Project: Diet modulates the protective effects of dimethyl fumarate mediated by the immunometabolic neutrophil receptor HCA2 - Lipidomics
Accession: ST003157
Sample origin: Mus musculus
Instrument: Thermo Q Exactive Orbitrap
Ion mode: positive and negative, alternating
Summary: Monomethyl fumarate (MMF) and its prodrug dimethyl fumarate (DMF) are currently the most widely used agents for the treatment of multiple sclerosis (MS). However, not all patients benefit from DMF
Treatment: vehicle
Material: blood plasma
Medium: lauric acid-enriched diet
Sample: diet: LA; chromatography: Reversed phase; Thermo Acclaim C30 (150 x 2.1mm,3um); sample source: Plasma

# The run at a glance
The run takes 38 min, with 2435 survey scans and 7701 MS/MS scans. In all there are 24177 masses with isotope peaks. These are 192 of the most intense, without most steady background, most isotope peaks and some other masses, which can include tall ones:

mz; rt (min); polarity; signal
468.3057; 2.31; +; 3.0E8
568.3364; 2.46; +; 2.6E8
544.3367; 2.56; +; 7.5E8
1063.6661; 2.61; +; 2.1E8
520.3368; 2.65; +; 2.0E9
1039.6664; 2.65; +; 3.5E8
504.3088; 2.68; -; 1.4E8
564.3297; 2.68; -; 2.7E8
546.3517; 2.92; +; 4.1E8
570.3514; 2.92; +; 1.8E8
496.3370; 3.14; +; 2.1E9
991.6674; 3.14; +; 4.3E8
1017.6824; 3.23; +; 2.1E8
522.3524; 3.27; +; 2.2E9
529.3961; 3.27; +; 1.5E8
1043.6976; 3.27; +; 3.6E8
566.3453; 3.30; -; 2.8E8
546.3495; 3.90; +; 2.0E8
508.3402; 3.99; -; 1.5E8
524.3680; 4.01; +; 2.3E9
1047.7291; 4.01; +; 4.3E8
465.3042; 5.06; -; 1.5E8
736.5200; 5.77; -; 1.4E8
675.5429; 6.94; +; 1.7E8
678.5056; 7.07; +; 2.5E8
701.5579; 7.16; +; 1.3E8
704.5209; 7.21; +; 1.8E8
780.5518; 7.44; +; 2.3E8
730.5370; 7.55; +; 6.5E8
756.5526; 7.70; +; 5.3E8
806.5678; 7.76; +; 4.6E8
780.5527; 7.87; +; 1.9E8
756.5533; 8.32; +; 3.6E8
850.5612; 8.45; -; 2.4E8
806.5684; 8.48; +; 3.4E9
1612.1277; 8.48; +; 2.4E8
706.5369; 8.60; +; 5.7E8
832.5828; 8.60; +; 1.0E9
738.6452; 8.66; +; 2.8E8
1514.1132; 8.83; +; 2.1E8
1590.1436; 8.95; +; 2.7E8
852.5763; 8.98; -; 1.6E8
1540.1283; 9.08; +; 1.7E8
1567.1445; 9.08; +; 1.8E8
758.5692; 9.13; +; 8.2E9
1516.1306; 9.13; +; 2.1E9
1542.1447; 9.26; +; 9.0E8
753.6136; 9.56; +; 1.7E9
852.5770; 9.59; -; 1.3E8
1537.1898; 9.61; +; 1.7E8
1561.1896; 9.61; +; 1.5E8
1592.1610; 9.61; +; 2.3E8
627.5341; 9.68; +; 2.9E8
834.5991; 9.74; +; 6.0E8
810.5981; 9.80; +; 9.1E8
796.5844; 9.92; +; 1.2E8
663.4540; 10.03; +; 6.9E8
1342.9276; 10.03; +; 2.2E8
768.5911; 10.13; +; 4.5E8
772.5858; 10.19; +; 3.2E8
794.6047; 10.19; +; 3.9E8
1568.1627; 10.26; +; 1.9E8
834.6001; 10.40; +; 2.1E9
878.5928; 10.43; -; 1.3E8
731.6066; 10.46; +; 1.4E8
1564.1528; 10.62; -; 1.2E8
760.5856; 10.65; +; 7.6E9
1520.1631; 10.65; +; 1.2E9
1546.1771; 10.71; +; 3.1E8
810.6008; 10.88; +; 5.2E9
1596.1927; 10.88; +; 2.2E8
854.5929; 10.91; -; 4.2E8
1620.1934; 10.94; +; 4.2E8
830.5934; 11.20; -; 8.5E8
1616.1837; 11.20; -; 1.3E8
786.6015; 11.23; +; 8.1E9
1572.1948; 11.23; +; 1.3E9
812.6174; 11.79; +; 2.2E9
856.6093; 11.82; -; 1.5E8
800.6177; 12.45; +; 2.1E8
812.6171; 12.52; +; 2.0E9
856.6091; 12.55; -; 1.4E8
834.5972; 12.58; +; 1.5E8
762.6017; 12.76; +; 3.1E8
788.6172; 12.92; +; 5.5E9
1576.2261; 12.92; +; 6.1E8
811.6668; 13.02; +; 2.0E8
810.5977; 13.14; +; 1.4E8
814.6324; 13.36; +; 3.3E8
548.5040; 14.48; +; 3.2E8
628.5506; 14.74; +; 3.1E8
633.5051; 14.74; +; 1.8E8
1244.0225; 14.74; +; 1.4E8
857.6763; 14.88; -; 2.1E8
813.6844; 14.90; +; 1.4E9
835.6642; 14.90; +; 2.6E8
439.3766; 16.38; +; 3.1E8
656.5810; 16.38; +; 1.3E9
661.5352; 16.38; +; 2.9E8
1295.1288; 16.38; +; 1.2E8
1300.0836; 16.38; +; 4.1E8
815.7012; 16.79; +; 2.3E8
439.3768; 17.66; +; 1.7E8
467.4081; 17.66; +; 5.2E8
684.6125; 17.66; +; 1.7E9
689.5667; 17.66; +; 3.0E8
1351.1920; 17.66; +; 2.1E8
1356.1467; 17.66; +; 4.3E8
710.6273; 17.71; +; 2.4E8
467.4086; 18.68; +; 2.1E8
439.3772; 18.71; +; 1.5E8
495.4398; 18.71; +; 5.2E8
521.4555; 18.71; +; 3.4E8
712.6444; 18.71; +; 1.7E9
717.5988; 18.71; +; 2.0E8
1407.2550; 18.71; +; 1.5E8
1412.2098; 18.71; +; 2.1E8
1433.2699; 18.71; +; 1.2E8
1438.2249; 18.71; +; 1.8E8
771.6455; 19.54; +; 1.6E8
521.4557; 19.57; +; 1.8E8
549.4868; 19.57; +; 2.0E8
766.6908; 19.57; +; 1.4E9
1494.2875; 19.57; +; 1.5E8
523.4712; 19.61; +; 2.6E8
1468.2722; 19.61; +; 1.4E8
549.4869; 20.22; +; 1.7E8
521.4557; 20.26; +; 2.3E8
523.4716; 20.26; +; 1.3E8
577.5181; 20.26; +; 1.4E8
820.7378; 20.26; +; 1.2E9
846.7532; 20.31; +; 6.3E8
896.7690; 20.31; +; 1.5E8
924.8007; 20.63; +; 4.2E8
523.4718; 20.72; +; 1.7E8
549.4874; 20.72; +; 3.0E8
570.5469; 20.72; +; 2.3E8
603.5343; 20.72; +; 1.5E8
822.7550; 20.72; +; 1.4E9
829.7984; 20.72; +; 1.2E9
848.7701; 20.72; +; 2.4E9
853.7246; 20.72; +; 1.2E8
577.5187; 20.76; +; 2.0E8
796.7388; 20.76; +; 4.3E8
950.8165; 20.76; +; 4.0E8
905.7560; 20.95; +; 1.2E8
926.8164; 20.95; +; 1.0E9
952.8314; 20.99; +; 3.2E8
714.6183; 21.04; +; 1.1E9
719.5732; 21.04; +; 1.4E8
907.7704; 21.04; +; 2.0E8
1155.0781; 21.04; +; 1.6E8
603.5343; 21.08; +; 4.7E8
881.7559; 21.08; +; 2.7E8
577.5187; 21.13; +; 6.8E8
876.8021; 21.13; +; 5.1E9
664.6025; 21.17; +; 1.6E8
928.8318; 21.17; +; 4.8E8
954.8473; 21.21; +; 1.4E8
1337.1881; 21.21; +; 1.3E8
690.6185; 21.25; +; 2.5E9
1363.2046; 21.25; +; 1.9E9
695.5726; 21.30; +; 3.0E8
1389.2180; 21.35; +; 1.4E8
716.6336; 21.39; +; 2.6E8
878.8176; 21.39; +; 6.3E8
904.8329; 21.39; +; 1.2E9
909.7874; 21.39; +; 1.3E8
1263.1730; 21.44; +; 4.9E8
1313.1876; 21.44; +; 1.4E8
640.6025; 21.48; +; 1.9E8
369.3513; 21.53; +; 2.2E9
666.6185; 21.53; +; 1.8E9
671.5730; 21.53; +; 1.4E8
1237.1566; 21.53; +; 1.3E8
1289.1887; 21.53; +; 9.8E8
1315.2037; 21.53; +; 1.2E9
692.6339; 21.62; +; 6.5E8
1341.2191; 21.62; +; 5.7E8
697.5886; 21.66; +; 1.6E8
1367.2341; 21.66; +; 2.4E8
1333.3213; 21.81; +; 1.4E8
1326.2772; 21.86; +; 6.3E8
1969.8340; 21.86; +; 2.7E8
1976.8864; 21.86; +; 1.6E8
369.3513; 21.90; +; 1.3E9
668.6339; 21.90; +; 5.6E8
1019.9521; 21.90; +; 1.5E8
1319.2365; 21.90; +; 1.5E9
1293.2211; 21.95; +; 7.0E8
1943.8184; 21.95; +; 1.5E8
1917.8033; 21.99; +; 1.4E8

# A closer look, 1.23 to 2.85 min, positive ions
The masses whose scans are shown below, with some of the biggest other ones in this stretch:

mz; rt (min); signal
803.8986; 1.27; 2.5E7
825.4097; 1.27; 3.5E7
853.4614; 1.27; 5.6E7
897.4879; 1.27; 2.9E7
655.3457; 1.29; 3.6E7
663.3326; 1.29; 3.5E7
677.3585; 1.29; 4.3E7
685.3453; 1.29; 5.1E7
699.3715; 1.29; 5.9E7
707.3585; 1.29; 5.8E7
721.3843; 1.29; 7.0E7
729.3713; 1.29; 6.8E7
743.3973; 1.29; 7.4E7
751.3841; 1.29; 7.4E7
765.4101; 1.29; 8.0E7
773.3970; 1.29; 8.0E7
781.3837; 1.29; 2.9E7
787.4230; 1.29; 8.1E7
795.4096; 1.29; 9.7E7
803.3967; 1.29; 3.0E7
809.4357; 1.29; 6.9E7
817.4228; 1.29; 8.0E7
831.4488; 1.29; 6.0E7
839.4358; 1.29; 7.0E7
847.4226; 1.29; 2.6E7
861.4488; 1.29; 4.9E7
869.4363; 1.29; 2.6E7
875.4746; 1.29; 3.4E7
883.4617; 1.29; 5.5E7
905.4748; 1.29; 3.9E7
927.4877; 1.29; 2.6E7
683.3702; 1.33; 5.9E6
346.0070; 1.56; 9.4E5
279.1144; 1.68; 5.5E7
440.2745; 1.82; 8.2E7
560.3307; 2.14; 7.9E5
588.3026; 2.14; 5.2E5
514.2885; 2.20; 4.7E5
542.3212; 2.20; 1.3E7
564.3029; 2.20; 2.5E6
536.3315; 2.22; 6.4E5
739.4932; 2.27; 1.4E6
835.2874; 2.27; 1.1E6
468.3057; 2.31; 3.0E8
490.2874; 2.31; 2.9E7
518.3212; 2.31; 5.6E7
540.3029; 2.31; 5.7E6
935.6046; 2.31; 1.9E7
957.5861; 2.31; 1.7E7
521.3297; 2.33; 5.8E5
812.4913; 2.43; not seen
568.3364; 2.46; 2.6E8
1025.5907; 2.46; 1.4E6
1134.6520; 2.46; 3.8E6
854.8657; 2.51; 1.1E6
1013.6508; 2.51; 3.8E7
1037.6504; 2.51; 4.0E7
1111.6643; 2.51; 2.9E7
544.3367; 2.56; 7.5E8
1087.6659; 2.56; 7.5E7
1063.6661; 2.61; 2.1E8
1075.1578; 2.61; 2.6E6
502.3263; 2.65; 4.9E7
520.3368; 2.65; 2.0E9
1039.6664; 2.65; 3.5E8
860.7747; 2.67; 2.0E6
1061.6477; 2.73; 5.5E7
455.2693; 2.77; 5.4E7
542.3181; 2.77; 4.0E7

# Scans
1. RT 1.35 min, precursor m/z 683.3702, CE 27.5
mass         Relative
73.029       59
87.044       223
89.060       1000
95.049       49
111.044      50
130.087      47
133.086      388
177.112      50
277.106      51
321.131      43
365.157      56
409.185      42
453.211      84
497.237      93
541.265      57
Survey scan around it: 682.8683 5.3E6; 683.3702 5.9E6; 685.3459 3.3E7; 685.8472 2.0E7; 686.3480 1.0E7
Low-mass fragments fit 89.060 C4H9O2+, 87.044 C4H7O2+, 73.029 C3H5O2+. No confident formula. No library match.

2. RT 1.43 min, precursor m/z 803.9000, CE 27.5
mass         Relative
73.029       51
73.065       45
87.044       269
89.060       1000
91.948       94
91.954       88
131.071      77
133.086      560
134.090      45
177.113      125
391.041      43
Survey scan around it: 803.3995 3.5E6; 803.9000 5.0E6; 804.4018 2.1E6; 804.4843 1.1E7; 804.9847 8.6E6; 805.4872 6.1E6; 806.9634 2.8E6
Low-mass fragments fit 89.060 C4H9O2+, 87.044 C4H7O2+, 73.029 C3H5O2+. No confident formula. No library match.

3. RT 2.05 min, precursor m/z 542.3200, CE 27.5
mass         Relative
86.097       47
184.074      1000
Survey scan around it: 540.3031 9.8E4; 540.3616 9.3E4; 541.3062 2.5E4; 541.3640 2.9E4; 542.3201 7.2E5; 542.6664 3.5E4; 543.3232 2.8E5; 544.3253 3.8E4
Composition C28H49NO7P+; not identified further. Estimated probability 1.00. Likely class: Glycerophospholipids.
Peak formulas, by exact mass:
184.074: C5H15NO4P+
86.097: C5H12N+

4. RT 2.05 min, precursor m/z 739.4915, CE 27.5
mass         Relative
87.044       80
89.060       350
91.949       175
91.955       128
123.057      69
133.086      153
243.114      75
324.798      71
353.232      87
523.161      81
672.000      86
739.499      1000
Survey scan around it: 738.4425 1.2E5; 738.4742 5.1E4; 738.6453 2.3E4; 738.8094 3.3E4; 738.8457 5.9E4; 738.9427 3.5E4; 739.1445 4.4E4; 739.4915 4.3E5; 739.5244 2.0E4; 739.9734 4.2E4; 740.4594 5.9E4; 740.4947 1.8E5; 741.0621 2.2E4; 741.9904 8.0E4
Low-mass fragments fit 89.060 C4H9O2+, 87.044 C4H7O2+. No confident formula. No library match.

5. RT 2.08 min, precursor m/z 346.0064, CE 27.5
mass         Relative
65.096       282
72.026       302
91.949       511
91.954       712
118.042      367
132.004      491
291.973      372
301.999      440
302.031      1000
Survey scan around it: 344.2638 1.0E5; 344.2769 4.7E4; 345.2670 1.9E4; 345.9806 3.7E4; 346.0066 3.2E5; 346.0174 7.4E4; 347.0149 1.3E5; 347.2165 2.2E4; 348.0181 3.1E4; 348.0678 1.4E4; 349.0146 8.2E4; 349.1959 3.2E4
Reads as inorganic or metal-containing ion. A better scan would help confirm this. Estimated probability 0.78.

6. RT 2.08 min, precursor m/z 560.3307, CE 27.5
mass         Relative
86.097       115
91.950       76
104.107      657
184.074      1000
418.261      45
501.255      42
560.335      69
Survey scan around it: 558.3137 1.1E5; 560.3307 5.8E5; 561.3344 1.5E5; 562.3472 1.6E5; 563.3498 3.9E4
Low-mass fragments fit 104.107 C5H14NO+, 86.097 C5H12N+. No confident formula. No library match.

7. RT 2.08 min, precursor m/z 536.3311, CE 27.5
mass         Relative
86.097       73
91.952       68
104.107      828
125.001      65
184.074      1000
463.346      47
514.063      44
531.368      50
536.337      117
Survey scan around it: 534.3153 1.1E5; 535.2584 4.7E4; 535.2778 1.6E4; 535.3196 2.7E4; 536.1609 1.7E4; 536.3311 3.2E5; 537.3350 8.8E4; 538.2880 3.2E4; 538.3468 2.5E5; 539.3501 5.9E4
A weak lead: LPC 18:2;O, C26H50NO8P, [M+H]+. Estimated probability 0.94.
Peak formulas, by exact mass:
536.337: C26H51NO8P+ (precursor)
184.074: C5H15NO4P+
125.001: C2H6O4P+
104.107: C5H14NO+
86.097: C5H12N+

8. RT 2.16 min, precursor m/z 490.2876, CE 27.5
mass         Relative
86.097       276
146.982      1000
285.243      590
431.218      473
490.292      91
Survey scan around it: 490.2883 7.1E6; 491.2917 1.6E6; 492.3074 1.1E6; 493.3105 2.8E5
A weak lead: LPC 14:0, C22H46NO7P, [M+Na]+. Estimated probability 0.67.
Peak formulas, by exact mass:
490.292: C22H46NNaO7P+ (precursor)
431.218: C19H37NaO7P+ (loss of C3H9N)
285.243: C17H33O3+
146.982: C2H5NaO4P+
86.097: C5H12N+

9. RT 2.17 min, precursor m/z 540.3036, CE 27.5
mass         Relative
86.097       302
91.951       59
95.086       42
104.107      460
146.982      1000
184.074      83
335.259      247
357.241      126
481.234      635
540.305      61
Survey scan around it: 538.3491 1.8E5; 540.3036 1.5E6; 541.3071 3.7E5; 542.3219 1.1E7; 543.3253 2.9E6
A weak lead: LPC 18:3, C26H48NO7P, [M+Na]+. Estimated probability 0.63.
Peak formulas, by exact mass:
540.305: C26H48NNaO7P+ (precursor)
481.234: C23H39NaO7P+ (loss of C3H9N)
146.982: C2H5NaO4P+
104.107: C5H14NO+
95.086: C7H11+
86.097: C5H12N+

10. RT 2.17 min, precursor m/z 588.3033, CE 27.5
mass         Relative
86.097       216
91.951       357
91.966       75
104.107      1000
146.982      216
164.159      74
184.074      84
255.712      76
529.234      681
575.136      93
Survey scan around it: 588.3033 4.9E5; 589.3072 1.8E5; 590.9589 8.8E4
A weak lead: LPC 22:7, C30H48NO7P, [M+Na]+. Estimated probability 0.57.
Peak formulas, by exact mass:
529.234: C27H39NaO7P+ (loss of C3H9N)
146.982: C2H5NaO4P+
104.107: C5H14NO+
86.097: C5H12N+

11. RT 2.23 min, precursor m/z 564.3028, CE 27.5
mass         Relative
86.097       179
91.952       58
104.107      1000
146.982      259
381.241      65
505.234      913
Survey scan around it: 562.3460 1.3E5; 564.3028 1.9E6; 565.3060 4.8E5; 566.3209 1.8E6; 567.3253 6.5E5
A weak lead: LPC 20:5, C28H48NO7P, [M+Na]+. Estimated probability 0.66.
Peak formulas, by exact mass:
505.234: C25H39NaO7P+ (loss of C3H9N)
146.982: C2H5NaO4P+
104.107: C5H14NO+
86.097: C5H12N+

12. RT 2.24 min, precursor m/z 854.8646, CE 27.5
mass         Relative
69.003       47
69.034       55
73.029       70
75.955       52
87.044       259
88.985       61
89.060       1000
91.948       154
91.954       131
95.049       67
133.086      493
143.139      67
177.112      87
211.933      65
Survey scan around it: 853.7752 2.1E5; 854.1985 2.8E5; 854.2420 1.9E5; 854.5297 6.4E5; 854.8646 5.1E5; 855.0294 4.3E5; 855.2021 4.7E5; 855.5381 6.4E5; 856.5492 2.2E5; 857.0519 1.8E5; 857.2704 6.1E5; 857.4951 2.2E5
Low-mass fragments fit 89.060 C4H9O2+, 87.044 C4H7O2+, 73.029 C3H5O2+. No confident formula. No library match. The spectrum may be mixed.

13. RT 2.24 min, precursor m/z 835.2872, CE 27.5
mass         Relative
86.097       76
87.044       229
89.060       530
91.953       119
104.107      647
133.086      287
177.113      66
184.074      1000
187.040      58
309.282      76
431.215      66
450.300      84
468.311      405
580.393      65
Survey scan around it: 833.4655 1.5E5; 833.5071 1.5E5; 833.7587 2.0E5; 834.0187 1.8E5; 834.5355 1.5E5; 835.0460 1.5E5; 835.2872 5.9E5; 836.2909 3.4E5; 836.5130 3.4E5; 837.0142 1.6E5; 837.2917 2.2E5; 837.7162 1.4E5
Low-mass fragments fit 104.107 C5H14NO+, 89.060 C4H9O2+, 87.044 C4H7O2+, 86.097 C5H12N+. No confident formula. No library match.

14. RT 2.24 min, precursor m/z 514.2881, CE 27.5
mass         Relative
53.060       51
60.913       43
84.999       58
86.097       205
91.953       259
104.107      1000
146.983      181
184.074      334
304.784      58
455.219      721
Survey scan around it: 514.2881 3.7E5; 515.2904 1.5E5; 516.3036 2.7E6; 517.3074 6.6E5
Lipid LPC 16:2 (C24H46NO7P, [M+Na]+); chains and positions are not fixed. Estimated probability 0.95.
Peak formulas, by exact mass:
455.219: C21H37NaO7P+ (loss of C3H9N)
146.983: C2H5NaO4P+
104.107: C5H14NO+
86.097: C5H12N+

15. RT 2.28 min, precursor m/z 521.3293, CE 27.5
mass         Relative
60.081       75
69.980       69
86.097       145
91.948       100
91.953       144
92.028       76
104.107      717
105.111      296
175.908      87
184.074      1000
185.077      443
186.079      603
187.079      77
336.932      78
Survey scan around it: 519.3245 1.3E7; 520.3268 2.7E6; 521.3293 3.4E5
Low-mass fragments fit 104.107 C5H14NO+, 86.097 C5H12N+, 60.081 C3H10N+. No confident formula. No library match.

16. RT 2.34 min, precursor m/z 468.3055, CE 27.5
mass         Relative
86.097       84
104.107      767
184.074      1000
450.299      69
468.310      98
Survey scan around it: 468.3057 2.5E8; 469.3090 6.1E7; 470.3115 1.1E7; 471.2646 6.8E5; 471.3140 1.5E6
Comes out with scan 8, and the two masses fit one molecule, C22H46NO7P, as [M+Na]+ there and [M+H]+ here. Fragments are those of a lysophosphatidylcholine. Mass fits LPC 14:0, C22H46NO7P, as [M+H]+.
Peak formulas, by exact mass:
468.310: C22H47NO7P+ (precursor)
450.299: C22H45NO6P+ (loss of H2O)
184.074: C5H15NO4P+
104.107: C5H14NO+
86.097: C5H12N+

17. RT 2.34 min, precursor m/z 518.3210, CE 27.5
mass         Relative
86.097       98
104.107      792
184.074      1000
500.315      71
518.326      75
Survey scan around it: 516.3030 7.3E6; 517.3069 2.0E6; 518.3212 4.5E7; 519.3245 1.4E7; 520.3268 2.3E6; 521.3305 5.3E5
Appears at about the same time as scan 9, and together they fit one molecule, C26H48NO7P, as [M+Na]+ there and [M+H]+ here. Level 3: LPC 18:3 | C26H48NO7P | [M+H]+. Double-bond position and branching are not determined.
Peak formulas, by exact mass:
518.326: C26H49NO7P+ (precursor)
500.315: C26H47NO6P+ (loss of H2O)
184.074: C5H15NO4P+
104.107: C5H14NO+
86.097: C5H12N+

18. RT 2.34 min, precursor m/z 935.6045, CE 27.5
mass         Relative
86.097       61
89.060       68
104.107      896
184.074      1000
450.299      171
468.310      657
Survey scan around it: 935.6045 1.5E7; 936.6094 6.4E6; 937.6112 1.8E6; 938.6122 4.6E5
Comes out with scan 16, and together they fit one molecule, C22H46NO7P, as [M+H]+ there and [2M+H]+ here. So this ion is probably C44H93N2O14P2+.
Peak formulas, by exact mass:
184.074: C5H15NO4P+
104.107: C5H14NO+
89.060: C4H9O2+
86.097: C5H12N+

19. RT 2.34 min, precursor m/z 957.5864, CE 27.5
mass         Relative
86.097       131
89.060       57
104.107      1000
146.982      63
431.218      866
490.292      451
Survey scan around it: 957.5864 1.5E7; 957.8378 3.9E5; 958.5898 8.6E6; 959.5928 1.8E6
Elutes with scan 16, and the two masses fit one molecule, C22H46NO7P, as [M+H]+ there and [2M+Na]+ here. That would make the ion C44H92N2NaO14P2+.
Peak formulas, by exact mass:
104.107: C5H14NO+
89.060: C4H9O2+
86.097: C5H12N+

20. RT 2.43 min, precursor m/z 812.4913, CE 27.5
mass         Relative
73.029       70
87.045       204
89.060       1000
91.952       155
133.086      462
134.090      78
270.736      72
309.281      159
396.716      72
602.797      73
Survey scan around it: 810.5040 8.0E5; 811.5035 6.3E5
Low-mass fragments fit 89.060 C4H9O2+, 87.045 C4H7O2+, 73.029 C3H5O2+. No confident formula. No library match.

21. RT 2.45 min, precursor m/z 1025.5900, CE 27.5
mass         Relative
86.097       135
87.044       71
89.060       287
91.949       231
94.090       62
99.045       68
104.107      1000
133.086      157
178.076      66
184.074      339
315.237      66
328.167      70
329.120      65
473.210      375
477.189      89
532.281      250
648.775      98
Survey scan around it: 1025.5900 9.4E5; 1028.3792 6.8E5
Low-mass fragments fit 104.107 C5H14NO+, 89.060 C4H9O2+, 87.044 C4H7O2+, 86.097 C5H12N+. No confident formula. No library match.

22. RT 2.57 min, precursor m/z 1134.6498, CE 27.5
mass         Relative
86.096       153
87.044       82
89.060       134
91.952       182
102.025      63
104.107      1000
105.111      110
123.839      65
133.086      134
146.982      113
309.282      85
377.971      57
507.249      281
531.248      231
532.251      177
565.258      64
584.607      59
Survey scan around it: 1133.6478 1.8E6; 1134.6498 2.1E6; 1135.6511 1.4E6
Low-mass fragments fit 104.107 C5H14NO+, 89.060 C4H9O2+, 87.044 C4H7O2+, 86.096 C5H12N+. No confident formula. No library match.

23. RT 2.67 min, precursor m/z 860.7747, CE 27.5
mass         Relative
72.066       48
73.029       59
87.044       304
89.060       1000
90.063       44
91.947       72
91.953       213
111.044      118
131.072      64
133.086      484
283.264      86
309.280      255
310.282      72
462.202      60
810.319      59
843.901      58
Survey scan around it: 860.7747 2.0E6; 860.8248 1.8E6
Low-mass fragments fit 89.060 C4H9O2+, 87.044 C4H7O2+, 73.029 C3H5O2+. No confident formula. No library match.

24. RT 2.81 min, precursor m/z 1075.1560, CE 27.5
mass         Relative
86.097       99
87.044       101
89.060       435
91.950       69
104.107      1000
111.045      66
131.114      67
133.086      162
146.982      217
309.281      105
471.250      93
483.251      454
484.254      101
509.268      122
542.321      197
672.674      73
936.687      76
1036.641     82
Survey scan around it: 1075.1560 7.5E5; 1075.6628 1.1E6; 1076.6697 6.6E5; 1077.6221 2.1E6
Low-mass fragments fit 104.107 C5H14NO+, 89.060 C4H9O2+, 87.044 C4H7O2+, 86.097 C5H12N+. No confident formula. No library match.

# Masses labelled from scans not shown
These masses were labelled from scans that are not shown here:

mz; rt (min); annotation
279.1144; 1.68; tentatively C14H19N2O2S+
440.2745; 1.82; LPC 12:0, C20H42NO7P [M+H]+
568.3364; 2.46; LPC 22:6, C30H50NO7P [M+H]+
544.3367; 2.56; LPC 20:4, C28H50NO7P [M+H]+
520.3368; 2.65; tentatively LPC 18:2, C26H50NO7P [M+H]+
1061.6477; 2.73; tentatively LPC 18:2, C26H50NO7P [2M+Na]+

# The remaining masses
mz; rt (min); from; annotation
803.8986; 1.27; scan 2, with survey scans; probably an isotope peak of 803.3967
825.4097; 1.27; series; likely an ethoxylated polymer, one of a series 44.026 Da apart in neutral mass
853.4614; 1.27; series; likely an ethoxylated polymer, one of a series 44.026 Da apart in neutral mass
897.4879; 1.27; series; likely an ethoxylated polymer, one of a series 44.026 Da apart in neutral mass
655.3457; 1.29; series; likely an ethoxylated polymer, one of a series 44.026 Da apart in neutral mass
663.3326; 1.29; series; likely an ethoxylated polymer, one of a series 44.026 Da apart in neutral mass
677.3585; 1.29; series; likely an ethoxylated polymer, one of a series 44.026 Da apart in neutral mass
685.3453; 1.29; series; likely an ethoxylated polymer, one of a series 44.026 Da apart in neutral mass
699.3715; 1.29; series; likely an ethoxylated polymer, one of a series 44.026 Da apart in neutral mass
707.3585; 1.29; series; likely an ethoxylated polymer, one of a series 44.026 Da apart in neutral mass
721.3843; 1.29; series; likely an ethoxylated polymer, one of a series 44.026 Da apart in neutral mass
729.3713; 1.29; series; likely an ethoxylated polymer, one of a series 44.026 Da apart in neutral mass
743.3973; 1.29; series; likely an ethoxylated polymer, one of a series 44.026 Da apart in neutral mass
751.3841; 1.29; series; likely an ethoxylated polymer, one of a series 44.026 Da apart in neutral mass
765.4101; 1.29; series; likely an ethoxylated polymer, one of a series 44.026 Da apart in neutral mass
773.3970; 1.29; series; likely an ethoxylated polymer, one of a series 44.026 Da apart in neutral mass
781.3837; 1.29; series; likely an ethoxylated polymer, one of a series 44.026 Da apart in neutral mass
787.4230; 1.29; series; likely an ethoxylated polymer, one of a series 44.026 Da apart in neutral mass
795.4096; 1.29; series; likely an ethoxylated polymer, one of a series 44.026 Da apart in neutral mass
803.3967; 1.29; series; likely an ethoxylated polymer, one of a series 44.026 Da apart in neutral mass
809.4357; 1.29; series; likely an ethoxylated polymer, one of a series 44.026 Da apart in neutral mass
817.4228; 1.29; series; likely an ethoxylated polymer, one of a series 44.026 Da apart in neutral mass
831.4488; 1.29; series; likely an ethoxylated polymer, one of a series 44.026 Da apart in neutral mass
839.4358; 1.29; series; likely an ethoxylated polymer, one of a series 44.026 Da apart in neutral mass
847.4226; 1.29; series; likely an ethoxylated polymer, one of a series 44.026 Da apart in neutral mass
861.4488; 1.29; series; likely an ethoxylated polymer, one of a series 44.026 Da apart in neutral mass
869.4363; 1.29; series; likely an ethoxylated polymer, one of a series 44.026 Da apart in neutral mass
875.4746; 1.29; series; likely an ethoxylated polymer, one of a series 44.026 Da apart in neutral mass
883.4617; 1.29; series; likely an ethoxylated polymer, one of a series 44.026 Da apart in neutral mass
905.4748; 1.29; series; likely an ethoxylated polymer, one of a series 44.026 Da apart in neutral mass
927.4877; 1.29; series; likely an ethoxylated polymer, one of a series 44.026 Da apart in neutral mass
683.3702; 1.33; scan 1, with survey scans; probably an isotope peak of 682.8689
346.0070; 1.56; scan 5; probably an inorganic or metal-containing ion
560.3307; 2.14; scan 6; unknown
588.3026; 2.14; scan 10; tentatively LPC 22:7, C30H48NO7P [M+Na]+
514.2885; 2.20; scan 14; LPC 16:2, C24H46NO7P [M+Na]+
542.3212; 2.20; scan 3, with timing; probably [M+H]+ of the molecule that gives 564.3029 (tentatively LPC 20:5)
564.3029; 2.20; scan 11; tentatively LPC 20:5, C28H48NO7P [M+Na]+
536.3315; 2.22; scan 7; tentatively LPC 18:2;O, C26H50NO8P [M+H]+
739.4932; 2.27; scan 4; unknown
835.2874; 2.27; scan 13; unknown
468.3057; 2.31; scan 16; LPC 14:0, C22H46NO7P [M+H]+
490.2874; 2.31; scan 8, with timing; probably [M+Na]+ of the molecule that gives 468.3057 (LPC 14:0)
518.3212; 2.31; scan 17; LPC 18:3, C26H48NO7P [M+H]+
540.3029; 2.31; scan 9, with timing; probably [M+Na]+ of the molecule that gives 518.3212 (LPC 18:3)
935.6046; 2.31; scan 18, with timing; probably [2M+H]+ of the molecule that gives 468.3057 (LPC 14:0)
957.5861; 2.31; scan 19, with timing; probably [2M+Na]+ of the molecule that gives 468.3057 (LPC 14:0)
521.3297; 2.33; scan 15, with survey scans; probably an isotope peak of 518.3212
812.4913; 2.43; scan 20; unknown
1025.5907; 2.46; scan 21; unknown
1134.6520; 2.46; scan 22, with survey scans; probably an isotope peak of 1133.6475
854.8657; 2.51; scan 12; unknown
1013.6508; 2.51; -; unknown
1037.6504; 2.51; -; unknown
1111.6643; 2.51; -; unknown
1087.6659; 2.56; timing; probably [2M+H]+ of the molecule that gives 544.3367 (LPC 20:4)
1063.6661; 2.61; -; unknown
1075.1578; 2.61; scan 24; unknown
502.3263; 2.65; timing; probably [M+H-H2O]+ of the molecule that gives 1061.6477 (tentatively LPC 18:2)
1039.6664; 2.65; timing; probably [2M+H]+ of the molecule that gives 520.3368 (tentatively LPC 18:2)
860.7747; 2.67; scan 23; unknown
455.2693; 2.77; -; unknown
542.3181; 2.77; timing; probably [M+Na]+ of the molecule that gives 1061.6477 (tentatively LPC 18:2)

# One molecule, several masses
- At 2.20 min, 2 masses probably come from one molecule, tentatively LPC 20:5 (C28H48NO7P): 564.3029 [M+Na]+ and 542.3212 [M+H]+.
- At 2.31 min, 4 masses probably come from one molecule, LPC 14:0 (C22H46NO7P): 468.3057 [M+H]+, 490.2874 [M+Na]+, 935.6046 [2M+H]+ and 957.5861 [2M+Na]+.
- At 2.31 min, 2 masses probably come from one molecule, LPC 18:3 (C26H48NO7P): 518.3212 [M+H]+ and 540.3029 [M+Na]+.
- At 2.56 min, 2 masses probably come from one molecule, LPC 20:4 (C28H50NO7P): 544.3367 [M+H]+ and 1087.6659 [2M+H]+.
- At 2.65 min, 2 masses probably come from one molecule, tentatively LPC 18:2 (C26H50NO7P): 520.3368 [M+H]+ and 1039.6664 [2M+H]+.
- At 2.73 min, 3 masses probably come from one molecule, tentatively LPC 18:2 (C26H50NO7P): 1061.6477 [2M+Na]+, 542.3181 [M+Na]+ and 502.3263 [M+H-H2O]+.